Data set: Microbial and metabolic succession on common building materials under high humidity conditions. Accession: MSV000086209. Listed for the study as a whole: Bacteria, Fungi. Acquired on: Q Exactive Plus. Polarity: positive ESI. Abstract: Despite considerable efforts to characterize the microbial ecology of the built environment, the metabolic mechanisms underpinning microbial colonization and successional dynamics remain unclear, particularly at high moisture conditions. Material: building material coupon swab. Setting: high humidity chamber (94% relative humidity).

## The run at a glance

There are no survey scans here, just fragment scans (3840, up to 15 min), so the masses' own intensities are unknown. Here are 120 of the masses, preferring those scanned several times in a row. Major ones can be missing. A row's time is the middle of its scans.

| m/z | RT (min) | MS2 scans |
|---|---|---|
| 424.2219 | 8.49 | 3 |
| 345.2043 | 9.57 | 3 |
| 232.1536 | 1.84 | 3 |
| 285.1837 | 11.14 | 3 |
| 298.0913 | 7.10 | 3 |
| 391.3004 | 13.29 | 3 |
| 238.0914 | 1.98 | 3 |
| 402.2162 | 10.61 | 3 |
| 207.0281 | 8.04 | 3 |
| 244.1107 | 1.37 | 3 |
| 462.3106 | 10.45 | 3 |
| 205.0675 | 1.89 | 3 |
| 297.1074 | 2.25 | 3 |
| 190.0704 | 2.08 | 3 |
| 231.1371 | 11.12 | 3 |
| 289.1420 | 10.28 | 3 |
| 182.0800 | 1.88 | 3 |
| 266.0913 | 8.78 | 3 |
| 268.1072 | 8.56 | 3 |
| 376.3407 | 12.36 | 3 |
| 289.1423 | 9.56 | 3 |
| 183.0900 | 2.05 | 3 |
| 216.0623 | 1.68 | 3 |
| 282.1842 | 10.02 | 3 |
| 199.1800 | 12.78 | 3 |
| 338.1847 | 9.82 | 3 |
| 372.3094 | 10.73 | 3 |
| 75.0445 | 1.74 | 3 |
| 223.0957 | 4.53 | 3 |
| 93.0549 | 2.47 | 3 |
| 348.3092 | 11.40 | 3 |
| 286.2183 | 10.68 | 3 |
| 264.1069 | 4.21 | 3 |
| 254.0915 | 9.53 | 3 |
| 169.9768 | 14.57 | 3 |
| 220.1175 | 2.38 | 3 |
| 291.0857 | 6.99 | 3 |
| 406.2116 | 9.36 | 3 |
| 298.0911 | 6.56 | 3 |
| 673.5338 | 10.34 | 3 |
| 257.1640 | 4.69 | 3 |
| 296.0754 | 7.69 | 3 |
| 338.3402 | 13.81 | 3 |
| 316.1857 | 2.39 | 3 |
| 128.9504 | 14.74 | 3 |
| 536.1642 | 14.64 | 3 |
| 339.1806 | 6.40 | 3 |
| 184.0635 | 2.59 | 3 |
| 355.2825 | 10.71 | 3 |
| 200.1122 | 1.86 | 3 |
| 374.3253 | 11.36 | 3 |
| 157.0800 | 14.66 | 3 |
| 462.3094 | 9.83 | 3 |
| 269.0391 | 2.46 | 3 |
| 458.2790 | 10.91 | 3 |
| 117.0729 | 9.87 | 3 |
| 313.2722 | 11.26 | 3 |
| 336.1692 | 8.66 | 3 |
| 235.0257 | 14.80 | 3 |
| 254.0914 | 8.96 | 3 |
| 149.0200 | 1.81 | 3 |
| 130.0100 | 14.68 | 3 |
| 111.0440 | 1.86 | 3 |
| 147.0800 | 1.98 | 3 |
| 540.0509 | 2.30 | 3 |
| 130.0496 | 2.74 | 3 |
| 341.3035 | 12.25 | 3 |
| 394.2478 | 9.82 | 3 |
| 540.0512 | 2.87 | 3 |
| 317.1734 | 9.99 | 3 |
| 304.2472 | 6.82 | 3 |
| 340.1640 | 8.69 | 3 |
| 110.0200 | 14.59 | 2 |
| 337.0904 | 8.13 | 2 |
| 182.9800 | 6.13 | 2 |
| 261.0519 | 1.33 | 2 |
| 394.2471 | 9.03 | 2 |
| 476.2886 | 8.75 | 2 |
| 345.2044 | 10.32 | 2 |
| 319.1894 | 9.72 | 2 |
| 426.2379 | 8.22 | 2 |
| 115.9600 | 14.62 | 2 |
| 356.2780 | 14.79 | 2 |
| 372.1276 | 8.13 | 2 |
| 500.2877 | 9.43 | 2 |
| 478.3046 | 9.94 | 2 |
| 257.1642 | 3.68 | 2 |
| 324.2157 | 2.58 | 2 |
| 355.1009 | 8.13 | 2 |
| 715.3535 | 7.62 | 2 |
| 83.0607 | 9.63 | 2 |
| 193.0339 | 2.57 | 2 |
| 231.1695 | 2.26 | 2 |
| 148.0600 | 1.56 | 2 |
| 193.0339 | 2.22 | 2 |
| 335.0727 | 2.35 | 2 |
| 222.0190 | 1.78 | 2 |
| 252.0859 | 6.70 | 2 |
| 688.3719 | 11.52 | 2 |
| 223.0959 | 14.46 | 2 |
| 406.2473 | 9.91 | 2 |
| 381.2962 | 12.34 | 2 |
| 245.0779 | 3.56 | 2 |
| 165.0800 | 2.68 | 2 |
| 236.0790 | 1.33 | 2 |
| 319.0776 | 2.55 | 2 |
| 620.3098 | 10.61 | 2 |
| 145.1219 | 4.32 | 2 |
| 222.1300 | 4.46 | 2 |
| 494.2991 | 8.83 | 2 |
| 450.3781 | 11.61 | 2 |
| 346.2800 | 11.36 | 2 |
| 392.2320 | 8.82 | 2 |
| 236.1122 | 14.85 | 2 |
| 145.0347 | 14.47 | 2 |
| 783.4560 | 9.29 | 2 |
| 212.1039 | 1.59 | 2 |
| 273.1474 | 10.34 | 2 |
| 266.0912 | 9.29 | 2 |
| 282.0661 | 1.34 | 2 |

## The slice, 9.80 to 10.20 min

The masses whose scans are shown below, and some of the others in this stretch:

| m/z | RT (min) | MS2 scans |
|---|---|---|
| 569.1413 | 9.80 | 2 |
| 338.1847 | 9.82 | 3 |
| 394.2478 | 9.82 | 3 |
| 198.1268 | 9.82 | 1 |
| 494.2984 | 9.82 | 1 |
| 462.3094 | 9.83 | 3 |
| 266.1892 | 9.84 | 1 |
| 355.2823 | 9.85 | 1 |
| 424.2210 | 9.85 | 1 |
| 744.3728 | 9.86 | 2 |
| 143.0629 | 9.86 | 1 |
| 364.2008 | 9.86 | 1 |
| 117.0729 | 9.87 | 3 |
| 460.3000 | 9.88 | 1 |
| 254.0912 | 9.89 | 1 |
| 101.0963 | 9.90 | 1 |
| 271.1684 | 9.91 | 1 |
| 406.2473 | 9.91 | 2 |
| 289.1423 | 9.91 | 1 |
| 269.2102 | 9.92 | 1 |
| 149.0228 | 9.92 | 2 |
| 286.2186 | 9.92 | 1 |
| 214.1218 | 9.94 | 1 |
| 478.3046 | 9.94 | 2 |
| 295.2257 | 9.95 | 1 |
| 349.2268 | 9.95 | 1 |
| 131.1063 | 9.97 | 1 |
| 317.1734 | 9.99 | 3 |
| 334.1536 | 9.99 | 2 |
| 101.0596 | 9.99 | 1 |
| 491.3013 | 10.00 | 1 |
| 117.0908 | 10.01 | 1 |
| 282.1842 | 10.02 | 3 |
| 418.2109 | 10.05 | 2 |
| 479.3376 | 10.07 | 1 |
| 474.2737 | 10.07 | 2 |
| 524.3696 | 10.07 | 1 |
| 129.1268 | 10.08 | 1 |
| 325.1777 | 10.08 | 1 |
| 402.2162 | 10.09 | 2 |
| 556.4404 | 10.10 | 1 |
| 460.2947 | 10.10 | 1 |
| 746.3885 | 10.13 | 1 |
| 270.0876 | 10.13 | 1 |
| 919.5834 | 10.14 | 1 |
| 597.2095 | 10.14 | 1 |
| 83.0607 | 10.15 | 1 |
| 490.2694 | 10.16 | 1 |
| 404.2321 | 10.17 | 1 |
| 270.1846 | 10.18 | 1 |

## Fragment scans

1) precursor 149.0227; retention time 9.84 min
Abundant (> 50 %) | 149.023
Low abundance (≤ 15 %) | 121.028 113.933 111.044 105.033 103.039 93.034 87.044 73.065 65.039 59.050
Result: Composition C8H5O3+; not identified further. May be an in-source fragment.

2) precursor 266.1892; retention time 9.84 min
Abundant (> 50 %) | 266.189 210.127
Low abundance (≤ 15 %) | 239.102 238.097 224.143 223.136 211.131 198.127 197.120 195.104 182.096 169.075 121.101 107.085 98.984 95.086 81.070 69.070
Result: Likely formula C19H23N ([M+H]+, ion C19H24N+).
Assigned peaks:
  266.189 = precursor
  224.143 = C16H18N+ (C3H6 lost)
  210.127 = C15H16N+ (C4H8 lost)
  182.096 = C13H12N+ (C6H12 lost)
  121.101 = C9H13+
  107.085 = C8H11+
  95.086 = C7H11+
  81.070 = C6H9+
  69.070 = C5H9+

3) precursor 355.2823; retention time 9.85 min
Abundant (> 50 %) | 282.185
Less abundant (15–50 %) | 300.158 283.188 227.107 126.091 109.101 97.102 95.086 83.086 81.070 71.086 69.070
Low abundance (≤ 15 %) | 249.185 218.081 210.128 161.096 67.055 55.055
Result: Ion formula probably C21H39O4+. This scan alone may not settle the call.
Assigned peaks:
  161.096 = C11H13O+
  109.101 = C8H13+
  97.102 = C7H13+
  95.086 = C7H11+
  83.086 = C6H11+
  81.070 = C6H9+
  71.086 = C5H11+
  69.070 = C5H9+
  67.055 = C5H7+
  55.055 = C4H7+

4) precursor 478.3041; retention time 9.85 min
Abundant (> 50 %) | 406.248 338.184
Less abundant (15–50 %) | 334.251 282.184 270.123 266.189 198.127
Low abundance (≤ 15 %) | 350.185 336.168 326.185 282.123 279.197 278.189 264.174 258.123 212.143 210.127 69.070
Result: Composition C29H40N3O3+; not identified further.
Assigned peaks:
  406.248 = C25H32N3O2+ (C4H8O lost)
  350.185 = C21H24N3O2+
  334.251 = C21H34O3+•
  326.185 = C19H24N3O2+
  282.184 = C19H24NO+
  282.123 = C16H16N3O2+
  278.189 = C20H24N+
  270.123 = C15H16N3O2+
  266.189 = C19H24N+
  258.123 = C14H16N3O2+
  210.127 = C15H16N+
  198.127 = C14H16N+
  69.070 = C5H9+

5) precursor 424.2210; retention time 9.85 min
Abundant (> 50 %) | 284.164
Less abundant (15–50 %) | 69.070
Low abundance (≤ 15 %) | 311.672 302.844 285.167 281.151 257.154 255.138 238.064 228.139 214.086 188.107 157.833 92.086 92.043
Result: Likely formula C24H29N3O4 ([M+H]+, ion C24H30N3O4+).
Assigned peaks:
  284.164 = C18H22NO2+
  255.138 = C17H19O2+
  214.086 = C13H12NO2+
  188.107 = C12H14NO+
  69.070 = C5H9+

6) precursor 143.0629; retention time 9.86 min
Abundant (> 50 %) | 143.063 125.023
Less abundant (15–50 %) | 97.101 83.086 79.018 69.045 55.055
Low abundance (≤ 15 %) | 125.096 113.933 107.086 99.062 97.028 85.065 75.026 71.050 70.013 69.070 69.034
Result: Ion formula probably C6H11N2S+. The call may need more than this one scan.

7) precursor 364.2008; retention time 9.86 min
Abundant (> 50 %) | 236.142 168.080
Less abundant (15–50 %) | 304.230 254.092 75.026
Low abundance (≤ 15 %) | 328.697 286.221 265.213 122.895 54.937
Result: Ion formula probably C22H26N3O2+.
Assigned peaks:
  254.092 = C14H12N3O2+
  236.142 = C17H18N+
  168.080 = C12H10N+

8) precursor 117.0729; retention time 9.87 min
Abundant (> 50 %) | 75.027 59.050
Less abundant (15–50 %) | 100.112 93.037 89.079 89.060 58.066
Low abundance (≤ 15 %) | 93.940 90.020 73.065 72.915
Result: Ion formula probably C6H13S+. This scan alone may not settle the call. Much of the strong signal is not assigned to this ion.

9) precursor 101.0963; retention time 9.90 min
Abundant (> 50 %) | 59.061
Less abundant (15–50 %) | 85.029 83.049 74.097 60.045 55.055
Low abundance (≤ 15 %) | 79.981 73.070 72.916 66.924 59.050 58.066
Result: Ion formula probably C6H13O+. Much of the strong signal is not assigned to this ion.

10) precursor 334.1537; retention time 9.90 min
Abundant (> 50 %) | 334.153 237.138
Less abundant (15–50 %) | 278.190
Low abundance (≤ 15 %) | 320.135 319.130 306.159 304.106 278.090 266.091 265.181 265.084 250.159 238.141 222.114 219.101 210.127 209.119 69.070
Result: Formula candidates: C20H20N3O2+, score 0.60. The first would be C20H19N3O2 as [M+H]+. Under C20H20N3O2+: assigned product ions: 306.159 C19H20N3O+, 266.091 C15H12N3O2+, 237.138 C16H17N2+, 69.070 C5H9+. Mass differences fit CO to 306.159, C5H8 to 266.091.

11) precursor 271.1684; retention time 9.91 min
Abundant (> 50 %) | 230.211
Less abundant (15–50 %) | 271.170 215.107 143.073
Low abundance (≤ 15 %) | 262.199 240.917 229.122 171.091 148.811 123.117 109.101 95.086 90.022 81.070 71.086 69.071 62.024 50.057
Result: Ion formula probably C18H23O2+. May be an in-source fragment.

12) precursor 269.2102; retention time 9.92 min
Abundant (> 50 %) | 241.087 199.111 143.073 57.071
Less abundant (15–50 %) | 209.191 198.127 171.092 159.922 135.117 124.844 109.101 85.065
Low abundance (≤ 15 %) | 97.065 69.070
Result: Ion formula probably C16H29O3+.

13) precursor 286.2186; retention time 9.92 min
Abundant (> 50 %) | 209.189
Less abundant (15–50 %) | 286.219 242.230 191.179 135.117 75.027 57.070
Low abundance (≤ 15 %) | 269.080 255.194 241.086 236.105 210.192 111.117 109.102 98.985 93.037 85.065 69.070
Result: Formula candidates: C16H32NOS+, score 0.79. The first would be C16H31NOS as [M+H]+. Under C16H32NOS+: peaks explained: 209.189 C14H25O+, 191.179 C14H23+, 135.117 C10H15+, 111.117 C8H15+, 109.102 C8H13+, 93.037 C3H9OS+, 85.065 C5H9O+, 75.027 C3H7S+, 69.070 C5H9+, 57.070 C4H9+.

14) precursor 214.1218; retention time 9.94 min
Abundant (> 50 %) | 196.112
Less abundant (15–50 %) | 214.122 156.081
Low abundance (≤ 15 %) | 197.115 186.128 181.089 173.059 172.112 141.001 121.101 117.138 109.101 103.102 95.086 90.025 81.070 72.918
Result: Likely formula C14H15NO ([M+H]+, ion C14H16NO+).
Assigned peaks:
  214.122 = precursor
  196.112 = C14H14N+ (H2O lost)
  186.128 = C13H16N+ (CO lost)
  172.112 = C12H14N+ (C2H2O lost)
  156.081 = C11H10N+ (C3H6O lost)
  95.086 = C7H11+
  81.070 = C6H9+
Chance of each structure for C14H15NO [M+H]+:
  [6-[(1E)-3-methylbuta-1,3-dienyl]-1H-indol-3-yl]methanol, C=C(C)C=Cc1ccc2c(CO)c[nH]c2c1 (0.10)
  something else (0.90)

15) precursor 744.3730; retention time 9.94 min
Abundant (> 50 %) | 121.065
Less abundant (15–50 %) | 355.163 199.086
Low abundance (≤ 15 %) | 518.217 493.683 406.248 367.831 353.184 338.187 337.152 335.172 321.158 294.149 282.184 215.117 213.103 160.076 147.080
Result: Ion formula probably C44H50N5O6+.
Assigned peaks:
  406.248 = C25H32N3O2+
  355.163 = C18H21N5O3+•
  337.152 = C15H21N4O5+
  294.149 = C19H20NO2+
  199.086 = C12H11N2O+
  160.076 = C10H10NO+
  147.080 = C10H11O+
  121.065 = C8H9O+

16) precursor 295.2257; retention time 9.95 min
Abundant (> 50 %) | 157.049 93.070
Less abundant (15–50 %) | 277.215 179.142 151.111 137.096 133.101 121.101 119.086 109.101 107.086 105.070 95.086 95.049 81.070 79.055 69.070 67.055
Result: Likely formula C18H30O3 ([M+H]+, ion C18H31O3+). Likely class: Fatty Acyls.
Assigned peaks:
  277.215 = C18H29O2+ (H2O lost)
  179.142 = C12H19O+
  151.111 = C10H15O+
  137.096 = C9H13O+
  133.101 = C10H13+
  121.101 = C9H13+
  119.086 = C9H11+
  109.101 = C8H13+
  107.086 = C8H11+
  105.070 = C8H9+
  95.086 = C7H11+
  95.049 = C6H7O+
  93.070 = C7H9+
  81.070 = C6H9+
  79.055 = C6H7+
  69.070 = C5H9+
  67.055 = C5H7+

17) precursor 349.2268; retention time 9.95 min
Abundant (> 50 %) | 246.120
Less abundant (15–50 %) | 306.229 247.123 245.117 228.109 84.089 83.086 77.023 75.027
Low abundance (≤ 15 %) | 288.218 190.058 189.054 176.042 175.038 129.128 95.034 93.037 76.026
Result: Low-mass fragments fit 129.128 C8H17O+, 83.086 C6H11+, 77.023 C2H5O3+.

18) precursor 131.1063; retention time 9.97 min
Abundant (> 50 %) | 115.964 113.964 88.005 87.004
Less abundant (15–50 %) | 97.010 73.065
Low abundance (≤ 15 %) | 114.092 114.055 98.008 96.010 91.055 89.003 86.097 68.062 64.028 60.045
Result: Low-mass fragments fit 86.097 C5H12N+, 73.065 C4H9O+, 60.045 C2H6NO+.

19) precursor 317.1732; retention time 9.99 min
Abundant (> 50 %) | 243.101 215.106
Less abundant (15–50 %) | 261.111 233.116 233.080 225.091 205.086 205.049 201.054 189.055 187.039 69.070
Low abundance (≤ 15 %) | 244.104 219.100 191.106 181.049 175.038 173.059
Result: Likely formula C19H24O4 ([M+H]+, ion C19H25O4+).
Assigned peaks:
  261.111 = C15H17O4+ (C4H8 lost)
  243.101 = C15H15O3+ (C4H10O lost)
  233.080 = C13H13O4+ (C6H12 lost)
  215.106 = C14H15O2+
  205.086 = C12H13O3+
  205.049 = C11H9O4+
  201.054 = C12H9O3+
  191.106 = C12H15O2+
  189.055 = C11H9O3+
  187.039 = C11H7O3+
  181.049 = C9H9O4+
  175.038 = C10H7O3+
  173.059 = C11H9O2+
  69.070 = C5H9+

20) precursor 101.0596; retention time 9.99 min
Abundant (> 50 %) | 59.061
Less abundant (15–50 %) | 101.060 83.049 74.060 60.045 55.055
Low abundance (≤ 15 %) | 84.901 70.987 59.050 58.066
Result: Composition C5H9O2+; not identified further. Much of the strong signal is not assigned to this ion.

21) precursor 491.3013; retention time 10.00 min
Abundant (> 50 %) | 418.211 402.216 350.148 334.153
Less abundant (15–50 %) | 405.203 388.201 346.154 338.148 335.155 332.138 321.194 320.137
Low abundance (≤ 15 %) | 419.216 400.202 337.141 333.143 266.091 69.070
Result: Likely formula C29H35N3O3 ([M+NH4]+, ion C29H39N4O3+).

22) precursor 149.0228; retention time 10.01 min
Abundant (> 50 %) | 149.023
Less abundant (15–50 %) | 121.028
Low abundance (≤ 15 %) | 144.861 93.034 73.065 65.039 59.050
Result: Composition C8H5O3+; not identified further.
Assigned peaks:
  149.023 = precursor
  121.028 = C7H5O2+ (CO lost)
  93.034 = C6H5O+ (C2O2 lost)
  65.039 = C5H5+ (C3O3 lost)

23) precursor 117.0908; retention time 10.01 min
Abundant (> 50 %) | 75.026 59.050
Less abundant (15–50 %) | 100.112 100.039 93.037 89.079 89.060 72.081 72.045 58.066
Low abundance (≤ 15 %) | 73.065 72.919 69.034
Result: Ion formula probably C6H13O2+. Much of the strong signal is not assigned to this ion.

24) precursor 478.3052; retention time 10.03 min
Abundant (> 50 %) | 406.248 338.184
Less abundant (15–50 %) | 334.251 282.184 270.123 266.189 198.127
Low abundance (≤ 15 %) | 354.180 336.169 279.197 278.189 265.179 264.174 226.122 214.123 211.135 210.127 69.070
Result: Composition C29H40N3O3+; not identified further.
Assigned peaks:
  406.248 = C25H32N3O2+ (C4H8O lost)
  354.180 = C20H24N3O3+
  336.169 = C20H22N3O2+
  334.251 = C21H34O3+•
  282.184 = C19H24NO+
  279.197 = C17H27O3+
  278.189 = C20H24N+
  270.123 = C15H16N3O2+
  266.189 = C19H24N+
  264.174 = C19H22N+
  226.122 = C15H16NO+
  214.123 = C14H16NO+
  210.127 = C15H16N+
  198.127 = C14H16N+
  69.070 = C5H9+

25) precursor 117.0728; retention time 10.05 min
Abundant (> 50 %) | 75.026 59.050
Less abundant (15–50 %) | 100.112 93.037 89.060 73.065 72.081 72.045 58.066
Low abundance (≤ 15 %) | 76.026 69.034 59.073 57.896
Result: Ion formula probably C6H13S+. This scan alone may not settle the call. Much of the strong signal is not assigned to this ion.

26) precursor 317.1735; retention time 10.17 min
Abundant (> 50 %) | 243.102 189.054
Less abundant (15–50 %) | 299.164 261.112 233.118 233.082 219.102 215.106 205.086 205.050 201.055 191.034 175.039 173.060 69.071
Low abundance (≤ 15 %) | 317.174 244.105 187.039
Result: Composition C19H25O4+; not identified further.
Assigned peaks:
  317.174 = precursor
  299.164 = C19H23O3+ (H2O lost)
  261.112 = C15H17O4+ (C4H8 lost)
  243.102 = C15H15O3+ (C4H10O lost)
  233.118 = C14H17O3+ (C5H8O lost)
  233.082 = C13H13O4+ (C6H12 lost)
  219.102 = C13H15O3+ (C6H10O lost)
  215.106 = C14H15O2+
  205.086 = C12H13O3+
  205.050 = C11H9O4+
  201.055 = C12H9O3+
  191.034 = C10H7O4+
  189.054 = C11H9O3+
  187.039 = C11H7O3+
  175.039 = C10H7O3+
  173.060 = C11H9O2+
  69.071 = C5H9+

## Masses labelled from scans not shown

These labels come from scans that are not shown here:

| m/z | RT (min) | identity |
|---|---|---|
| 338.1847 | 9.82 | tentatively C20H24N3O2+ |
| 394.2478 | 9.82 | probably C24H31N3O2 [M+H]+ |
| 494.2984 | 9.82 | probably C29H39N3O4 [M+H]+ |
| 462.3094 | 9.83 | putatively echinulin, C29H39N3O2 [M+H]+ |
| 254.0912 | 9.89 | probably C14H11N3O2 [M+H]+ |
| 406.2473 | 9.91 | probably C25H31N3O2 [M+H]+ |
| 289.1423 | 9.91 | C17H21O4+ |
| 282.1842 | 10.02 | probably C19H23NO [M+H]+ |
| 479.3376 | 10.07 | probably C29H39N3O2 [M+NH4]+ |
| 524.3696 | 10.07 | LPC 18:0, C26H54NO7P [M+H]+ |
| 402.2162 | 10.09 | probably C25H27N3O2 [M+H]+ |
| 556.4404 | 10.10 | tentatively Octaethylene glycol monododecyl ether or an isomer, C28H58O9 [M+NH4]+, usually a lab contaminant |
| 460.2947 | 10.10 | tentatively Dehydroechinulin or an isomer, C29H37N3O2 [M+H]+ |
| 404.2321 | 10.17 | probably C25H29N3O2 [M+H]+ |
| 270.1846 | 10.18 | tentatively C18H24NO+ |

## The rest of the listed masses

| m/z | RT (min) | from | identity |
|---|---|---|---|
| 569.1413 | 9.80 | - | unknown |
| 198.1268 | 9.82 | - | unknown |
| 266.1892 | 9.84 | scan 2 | probably C19H23N [M+H]+ |
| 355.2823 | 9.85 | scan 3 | tentatively C21H39O4+ |
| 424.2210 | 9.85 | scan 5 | probably C24H29N3O4 [M+H]+ |
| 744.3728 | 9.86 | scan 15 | tentatively C44H50N5O6+ |
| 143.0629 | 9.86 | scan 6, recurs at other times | tentatively C6H11N2S+ (perhaps background, or a peak's tail) |
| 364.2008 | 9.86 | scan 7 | tentatively C22H26N3O2+ |
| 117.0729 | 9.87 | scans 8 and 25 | tentatively C6H13S+ (the spectrum may be mixed) |
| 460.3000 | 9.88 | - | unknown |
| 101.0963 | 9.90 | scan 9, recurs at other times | tentatively C6H13O+ (the spectrum may be mixed) (perhaps background, or a peak's tail) |
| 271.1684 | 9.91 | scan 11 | tentatively C18H23O2+ |
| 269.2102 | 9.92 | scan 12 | tentatively C16H29O3+ |
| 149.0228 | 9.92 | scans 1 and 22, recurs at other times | probably C8H5O3+ (perhaps background, or a peak's tail) |
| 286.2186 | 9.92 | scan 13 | unknown |
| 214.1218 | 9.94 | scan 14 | probably C14H15NO [M+H]+ |
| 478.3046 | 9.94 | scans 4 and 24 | C29H40N3O3+ |
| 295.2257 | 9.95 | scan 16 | probably C18H30O3 [M+H]+ |
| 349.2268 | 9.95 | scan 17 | unknown |
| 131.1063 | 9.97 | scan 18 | unknown |
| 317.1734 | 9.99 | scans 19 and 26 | probably C19H24O4 [M+H]+ |
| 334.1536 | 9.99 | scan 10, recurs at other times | unknown (perhaps background, or a peak's tail) |
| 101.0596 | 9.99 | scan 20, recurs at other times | probably C5H9O2+ (the spectrum may be mixed) (perhaps background, or a peak's tail) |
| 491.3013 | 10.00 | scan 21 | probably C29H35N3O3 [M+NH4]+ |
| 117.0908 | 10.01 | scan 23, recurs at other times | tentatively C6H13O2+ (the spectrum may be mixed) (perhaps background, or a peak's tail) |
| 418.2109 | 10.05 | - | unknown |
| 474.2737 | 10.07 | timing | probably [M+H]+ of the molecule that gives 491.3013 (C29H35N3O3) |
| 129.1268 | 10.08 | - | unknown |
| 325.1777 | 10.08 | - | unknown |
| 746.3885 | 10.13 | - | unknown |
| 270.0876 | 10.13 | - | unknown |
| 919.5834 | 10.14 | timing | probably [2M+H]+ of the molecule that gives 460.2947 (tentatively Dehydroechinulin or an isomer) |
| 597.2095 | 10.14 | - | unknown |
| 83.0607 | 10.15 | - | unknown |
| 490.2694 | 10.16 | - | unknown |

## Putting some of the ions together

- At 10.00 min, 2 masses probably come from one molecule, C29H35N3O3: 491.3013 [M+NH4]+ and 474.2737 [M+H]+.
- At 10.10 min, 2 masses probably come from one molecule, tentatively Dehydroechinulin or an isomer (C29H37N3O2): 460.2947 [M+H]+ and 919.5834 [2M+H]+.